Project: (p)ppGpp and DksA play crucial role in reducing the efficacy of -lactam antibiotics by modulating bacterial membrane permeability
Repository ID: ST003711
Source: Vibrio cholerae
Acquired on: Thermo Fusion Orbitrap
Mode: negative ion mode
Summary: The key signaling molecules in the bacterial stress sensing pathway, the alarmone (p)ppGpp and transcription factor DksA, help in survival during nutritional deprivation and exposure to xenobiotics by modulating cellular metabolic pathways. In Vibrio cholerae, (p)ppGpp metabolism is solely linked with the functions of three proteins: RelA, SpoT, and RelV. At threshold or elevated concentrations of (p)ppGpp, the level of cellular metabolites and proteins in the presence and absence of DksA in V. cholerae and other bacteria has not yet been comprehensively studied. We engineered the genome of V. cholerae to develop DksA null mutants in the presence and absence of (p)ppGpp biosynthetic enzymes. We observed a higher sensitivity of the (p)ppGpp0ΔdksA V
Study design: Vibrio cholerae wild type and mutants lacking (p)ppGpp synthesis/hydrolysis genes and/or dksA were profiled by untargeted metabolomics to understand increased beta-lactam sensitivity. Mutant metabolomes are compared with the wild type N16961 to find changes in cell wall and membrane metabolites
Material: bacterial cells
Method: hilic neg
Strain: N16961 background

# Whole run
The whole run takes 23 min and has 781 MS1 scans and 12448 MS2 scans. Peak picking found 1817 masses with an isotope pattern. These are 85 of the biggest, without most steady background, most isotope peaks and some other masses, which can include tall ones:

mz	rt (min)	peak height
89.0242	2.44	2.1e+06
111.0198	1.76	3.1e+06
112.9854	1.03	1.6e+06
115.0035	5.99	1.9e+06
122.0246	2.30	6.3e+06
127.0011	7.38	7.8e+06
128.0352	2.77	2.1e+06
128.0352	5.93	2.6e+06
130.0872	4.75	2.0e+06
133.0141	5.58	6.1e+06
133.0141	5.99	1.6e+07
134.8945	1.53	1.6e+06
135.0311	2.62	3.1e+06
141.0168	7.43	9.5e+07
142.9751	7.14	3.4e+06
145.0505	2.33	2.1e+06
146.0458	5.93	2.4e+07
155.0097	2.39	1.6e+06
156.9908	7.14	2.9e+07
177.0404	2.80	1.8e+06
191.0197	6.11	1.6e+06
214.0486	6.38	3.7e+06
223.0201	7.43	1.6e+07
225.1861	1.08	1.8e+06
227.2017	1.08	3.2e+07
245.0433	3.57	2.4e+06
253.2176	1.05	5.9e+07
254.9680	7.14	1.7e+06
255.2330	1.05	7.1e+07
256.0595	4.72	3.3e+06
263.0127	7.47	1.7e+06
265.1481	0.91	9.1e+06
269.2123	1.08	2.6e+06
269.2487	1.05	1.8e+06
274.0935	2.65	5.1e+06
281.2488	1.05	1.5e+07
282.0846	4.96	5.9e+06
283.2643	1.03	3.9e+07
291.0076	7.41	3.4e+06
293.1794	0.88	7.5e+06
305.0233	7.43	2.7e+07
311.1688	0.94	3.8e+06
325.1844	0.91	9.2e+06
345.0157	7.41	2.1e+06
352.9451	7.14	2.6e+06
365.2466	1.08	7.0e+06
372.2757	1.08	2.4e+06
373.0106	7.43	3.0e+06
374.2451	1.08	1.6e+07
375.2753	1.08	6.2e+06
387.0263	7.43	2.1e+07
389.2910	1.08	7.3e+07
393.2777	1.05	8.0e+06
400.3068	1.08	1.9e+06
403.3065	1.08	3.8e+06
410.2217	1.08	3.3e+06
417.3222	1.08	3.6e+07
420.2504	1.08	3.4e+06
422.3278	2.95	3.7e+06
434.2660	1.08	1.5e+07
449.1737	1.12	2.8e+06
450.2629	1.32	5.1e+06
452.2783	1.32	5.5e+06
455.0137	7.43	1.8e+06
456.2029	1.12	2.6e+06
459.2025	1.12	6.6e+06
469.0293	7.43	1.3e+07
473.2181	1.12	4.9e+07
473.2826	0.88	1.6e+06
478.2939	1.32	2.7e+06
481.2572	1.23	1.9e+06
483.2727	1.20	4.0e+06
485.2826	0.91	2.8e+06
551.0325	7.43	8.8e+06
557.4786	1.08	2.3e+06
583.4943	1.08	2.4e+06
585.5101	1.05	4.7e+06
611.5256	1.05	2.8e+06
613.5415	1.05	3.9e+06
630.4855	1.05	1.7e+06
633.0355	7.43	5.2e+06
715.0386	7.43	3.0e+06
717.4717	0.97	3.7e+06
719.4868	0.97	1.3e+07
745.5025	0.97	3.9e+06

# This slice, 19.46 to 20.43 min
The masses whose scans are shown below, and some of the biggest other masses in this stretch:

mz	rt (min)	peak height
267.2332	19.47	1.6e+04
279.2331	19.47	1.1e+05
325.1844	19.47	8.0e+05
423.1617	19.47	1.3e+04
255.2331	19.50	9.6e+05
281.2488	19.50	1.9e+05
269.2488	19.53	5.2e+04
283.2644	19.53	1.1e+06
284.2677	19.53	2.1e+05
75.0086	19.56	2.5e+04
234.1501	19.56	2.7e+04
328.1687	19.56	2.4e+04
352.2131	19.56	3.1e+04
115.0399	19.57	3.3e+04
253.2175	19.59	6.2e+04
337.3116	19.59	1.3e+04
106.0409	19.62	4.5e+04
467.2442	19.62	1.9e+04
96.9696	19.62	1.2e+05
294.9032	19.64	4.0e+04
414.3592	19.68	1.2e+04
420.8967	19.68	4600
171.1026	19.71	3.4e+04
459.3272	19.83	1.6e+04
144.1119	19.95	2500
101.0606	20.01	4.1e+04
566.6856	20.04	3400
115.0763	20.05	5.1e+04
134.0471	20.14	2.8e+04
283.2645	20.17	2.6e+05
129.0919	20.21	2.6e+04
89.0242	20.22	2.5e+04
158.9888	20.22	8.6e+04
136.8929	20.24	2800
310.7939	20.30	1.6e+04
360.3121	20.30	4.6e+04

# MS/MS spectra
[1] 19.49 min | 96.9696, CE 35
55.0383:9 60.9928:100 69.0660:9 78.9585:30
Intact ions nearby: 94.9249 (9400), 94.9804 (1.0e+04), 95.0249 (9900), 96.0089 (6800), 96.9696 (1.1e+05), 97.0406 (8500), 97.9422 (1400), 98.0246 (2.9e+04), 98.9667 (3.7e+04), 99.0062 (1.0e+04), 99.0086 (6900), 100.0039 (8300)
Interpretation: CH2ClO3-; most likely CH3ClO3 as [M-H]-. No structure assigned. This scan alone may not settle the call.
Ranked candidates:
  chloromethanetriol, OC(O)(O)Cl as [M-H]- (28%)
  Carbonic acid, O=C(O)O as [M+Cl]- (9%)
  other (63%)
Peak assignments:
  78.9585 CClO2- (loss of H2O)
  60.9928 CHO3- (loss of HCl)

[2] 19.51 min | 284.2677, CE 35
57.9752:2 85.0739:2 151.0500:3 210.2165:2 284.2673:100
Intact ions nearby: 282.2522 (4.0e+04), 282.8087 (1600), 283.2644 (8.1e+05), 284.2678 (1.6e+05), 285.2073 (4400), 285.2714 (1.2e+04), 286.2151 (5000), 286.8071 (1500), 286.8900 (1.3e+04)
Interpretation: The ion is C18H35O2-. What was isolated is the M+1 isotope of that ion.

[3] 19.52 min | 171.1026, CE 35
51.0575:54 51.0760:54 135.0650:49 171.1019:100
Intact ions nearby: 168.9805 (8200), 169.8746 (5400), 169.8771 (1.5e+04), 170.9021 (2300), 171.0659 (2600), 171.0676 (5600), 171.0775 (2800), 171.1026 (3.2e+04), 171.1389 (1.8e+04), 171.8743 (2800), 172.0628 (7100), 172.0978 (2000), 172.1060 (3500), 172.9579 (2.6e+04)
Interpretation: The ion is C9H15O3-. This scan alone may not settle the call.

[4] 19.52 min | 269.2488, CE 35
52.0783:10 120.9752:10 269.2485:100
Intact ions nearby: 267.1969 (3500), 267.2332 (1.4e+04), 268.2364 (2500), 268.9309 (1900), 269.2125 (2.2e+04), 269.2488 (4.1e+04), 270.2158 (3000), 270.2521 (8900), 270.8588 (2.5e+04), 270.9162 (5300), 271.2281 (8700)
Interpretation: Ion formula probably C17H33O2-. This scan alone may not settle the call.

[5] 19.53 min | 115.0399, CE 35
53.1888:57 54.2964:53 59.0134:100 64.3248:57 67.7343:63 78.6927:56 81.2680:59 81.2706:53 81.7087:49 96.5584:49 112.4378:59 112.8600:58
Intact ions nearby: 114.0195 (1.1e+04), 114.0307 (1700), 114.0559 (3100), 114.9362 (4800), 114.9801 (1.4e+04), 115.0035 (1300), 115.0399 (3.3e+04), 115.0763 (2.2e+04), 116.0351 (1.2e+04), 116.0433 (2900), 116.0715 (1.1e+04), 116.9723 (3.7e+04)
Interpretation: The ion is C5H7O3-. This scan alone may not settle the call. Much of the strong signal is not assigned to this ion. The spectrum may be mixed.

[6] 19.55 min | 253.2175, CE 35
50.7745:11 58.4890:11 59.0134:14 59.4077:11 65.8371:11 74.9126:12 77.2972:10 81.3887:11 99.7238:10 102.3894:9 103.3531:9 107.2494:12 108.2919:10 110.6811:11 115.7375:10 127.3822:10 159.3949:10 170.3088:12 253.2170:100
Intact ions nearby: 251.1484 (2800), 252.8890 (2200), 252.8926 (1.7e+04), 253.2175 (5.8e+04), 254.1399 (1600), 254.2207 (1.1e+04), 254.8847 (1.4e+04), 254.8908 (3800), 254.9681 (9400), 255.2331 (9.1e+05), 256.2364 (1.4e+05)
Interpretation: Ion formula probably C16H29O2-. This scan alone may not settle the call. Much of the strong signal is not assigned to this ion.

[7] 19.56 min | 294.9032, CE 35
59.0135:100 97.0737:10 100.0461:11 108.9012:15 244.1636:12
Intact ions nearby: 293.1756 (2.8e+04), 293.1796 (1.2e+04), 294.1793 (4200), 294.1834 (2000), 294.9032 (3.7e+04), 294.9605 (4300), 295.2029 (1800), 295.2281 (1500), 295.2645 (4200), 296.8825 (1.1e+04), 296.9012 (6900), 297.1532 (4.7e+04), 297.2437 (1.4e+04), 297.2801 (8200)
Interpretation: Reads as salt cluster ion (C4H6O8ClK2-). This scan alone may not settle the call.

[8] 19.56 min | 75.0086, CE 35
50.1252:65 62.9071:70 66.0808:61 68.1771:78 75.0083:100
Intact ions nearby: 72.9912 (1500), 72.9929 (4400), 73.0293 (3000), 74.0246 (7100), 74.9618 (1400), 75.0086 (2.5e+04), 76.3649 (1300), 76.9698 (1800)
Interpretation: Ion formula probably C2H3O3-. May be an in-source fragment. Much of the strong signal is not assigned to this ion.

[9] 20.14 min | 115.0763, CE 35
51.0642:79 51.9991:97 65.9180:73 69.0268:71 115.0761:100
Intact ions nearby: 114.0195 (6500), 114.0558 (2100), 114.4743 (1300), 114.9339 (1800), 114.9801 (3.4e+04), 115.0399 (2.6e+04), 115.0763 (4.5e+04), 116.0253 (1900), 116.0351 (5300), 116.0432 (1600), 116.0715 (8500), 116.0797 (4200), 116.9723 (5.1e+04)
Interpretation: The ion is C6H11O2-. This scan alone may not settle the call. Much of the strong signal is not assigned to this ion. The spectrum may be mixed.

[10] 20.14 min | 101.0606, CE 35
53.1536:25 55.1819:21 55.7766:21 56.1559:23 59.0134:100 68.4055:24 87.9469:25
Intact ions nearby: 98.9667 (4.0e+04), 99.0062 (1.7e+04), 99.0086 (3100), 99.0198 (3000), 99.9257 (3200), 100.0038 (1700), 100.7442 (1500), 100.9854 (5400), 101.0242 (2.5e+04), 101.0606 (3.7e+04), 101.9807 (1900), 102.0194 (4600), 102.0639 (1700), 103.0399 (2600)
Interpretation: The ion is C5H9O2-. This scan alone may not settle the call. Much of the strong signal is not assigned to this ion.

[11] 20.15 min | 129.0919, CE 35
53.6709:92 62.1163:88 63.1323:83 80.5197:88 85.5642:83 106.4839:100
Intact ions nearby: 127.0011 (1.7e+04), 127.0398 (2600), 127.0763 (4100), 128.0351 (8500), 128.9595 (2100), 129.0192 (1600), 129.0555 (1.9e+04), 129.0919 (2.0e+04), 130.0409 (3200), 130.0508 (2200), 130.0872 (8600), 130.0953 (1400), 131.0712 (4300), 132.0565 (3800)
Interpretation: Ion formula probably C7H13O2-. This scan alone may not settle the call. Much of the strong signal is not assigned to this ion. The spectrum may be mixed.

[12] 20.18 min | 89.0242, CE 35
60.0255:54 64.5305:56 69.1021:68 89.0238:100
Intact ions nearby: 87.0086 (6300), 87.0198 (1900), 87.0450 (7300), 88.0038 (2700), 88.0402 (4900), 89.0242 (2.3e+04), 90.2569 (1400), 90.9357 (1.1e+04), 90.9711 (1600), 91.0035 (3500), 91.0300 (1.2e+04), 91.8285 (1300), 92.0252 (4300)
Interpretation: The ion is C3H5O3-. May be an in-source fragment. Much of the strong signal is not assigned to this ion.

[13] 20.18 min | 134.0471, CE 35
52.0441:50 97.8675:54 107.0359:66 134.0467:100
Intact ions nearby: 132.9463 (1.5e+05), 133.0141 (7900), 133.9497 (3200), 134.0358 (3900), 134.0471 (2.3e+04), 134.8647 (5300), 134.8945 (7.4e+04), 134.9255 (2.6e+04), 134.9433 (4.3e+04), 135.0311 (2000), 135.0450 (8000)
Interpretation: Ion formula probably C5H4N5-.

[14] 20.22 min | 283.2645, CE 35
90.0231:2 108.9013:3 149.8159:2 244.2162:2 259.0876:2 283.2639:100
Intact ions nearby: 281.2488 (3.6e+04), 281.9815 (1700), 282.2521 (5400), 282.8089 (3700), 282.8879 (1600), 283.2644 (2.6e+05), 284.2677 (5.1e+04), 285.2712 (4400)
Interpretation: The ion is C18H35O2-. This scan alone may not settle the call.

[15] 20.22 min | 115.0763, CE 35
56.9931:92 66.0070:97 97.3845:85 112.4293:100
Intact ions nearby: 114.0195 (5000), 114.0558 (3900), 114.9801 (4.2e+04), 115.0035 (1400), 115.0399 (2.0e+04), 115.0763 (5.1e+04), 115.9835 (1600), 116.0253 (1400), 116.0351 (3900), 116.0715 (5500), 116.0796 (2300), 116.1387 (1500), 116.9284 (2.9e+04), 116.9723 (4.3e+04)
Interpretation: Ion formula probably C6H11O2-. This scan alone may not settle the call. Much of the strong signal is not assigned to this ion. The spectrum may be mixed.

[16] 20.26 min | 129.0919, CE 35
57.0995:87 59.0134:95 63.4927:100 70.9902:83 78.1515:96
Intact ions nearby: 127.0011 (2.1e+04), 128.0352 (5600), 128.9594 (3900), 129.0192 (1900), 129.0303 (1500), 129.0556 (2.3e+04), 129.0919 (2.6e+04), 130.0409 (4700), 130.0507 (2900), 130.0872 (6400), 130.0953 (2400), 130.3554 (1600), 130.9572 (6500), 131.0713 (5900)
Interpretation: Ion formula probably C7H13O2-. This scan alone may not settle the call. Much of the strong signal is not assigned to this ion. The spectrum may be mixed.

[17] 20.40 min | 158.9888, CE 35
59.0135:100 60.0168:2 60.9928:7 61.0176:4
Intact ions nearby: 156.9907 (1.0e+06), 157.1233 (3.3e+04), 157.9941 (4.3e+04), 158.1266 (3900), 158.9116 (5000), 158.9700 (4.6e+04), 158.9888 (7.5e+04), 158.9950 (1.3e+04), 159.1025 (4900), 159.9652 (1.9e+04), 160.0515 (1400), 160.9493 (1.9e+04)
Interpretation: Candidate ion formulas, none certain: C3H8ClO3S- 0.12.

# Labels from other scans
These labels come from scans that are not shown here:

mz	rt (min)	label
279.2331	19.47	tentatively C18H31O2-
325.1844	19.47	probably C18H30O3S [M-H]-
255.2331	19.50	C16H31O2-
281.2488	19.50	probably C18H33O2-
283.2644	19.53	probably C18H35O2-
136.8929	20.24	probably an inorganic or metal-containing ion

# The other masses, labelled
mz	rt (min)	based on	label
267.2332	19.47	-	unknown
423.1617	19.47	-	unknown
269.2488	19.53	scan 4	tentatively C17H33O2-
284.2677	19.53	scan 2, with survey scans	probably an isotope peak of 283.2644
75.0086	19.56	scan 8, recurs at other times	tentatively C2H3O3- (the spectrum may be mixed) (perhaps background, or a peak's tail)
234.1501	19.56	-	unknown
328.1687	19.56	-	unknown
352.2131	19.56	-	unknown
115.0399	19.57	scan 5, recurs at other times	probably C5H7O3- (the spectrum may be mixed) (perhaps background, or a peak's tail)
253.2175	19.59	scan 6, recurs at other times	tentatively C16H29O2- (the spectrum may be mixed) (perhaps background, or a peak's tail)
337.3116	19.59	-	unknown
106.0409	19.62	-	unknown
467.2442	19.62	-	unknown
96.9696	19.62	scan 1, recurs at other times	probably CH3ClO3 [M-H]- (perhaps background, or a peak's tail)
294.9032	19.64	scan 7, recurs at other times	probably a salt cluster ion (perhaps background, or a peak's tail)
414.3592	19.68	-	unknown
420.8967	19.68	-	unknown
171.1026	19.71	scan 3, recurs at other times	probably C9H15O3- (perhaps background, or a peak's tail)
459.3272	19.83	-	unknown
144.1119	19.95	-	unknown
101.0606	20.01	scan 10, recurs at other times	probably C5H9O2- (the spectrum may be mixed) (perhaps background, or a peak's tail)
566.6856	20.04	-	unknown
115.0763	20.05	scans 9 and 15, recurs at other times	probably C6H11O2- (the spectrum may be mixed) (perhaps background, or a peak's tail)
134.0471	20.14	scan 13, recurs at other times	tentatively C5H4N5- (perhaps background, or a peak's tail)
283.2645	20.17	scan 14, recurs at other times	probably C18H35O2- (perhaps background, or a peak's tail)
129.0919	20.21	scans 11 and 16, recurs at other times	tentatively C7H13O2- (the spectrum may be mixed) (perhaps background, or a peak's tail)
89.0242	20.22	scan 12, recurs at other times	probably C3H5O3- (the spectrum may be mixed) (perhaps background, or a peak's tail)
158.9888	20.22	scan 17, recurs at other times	unknown (perhaps background, or a peak's tail)
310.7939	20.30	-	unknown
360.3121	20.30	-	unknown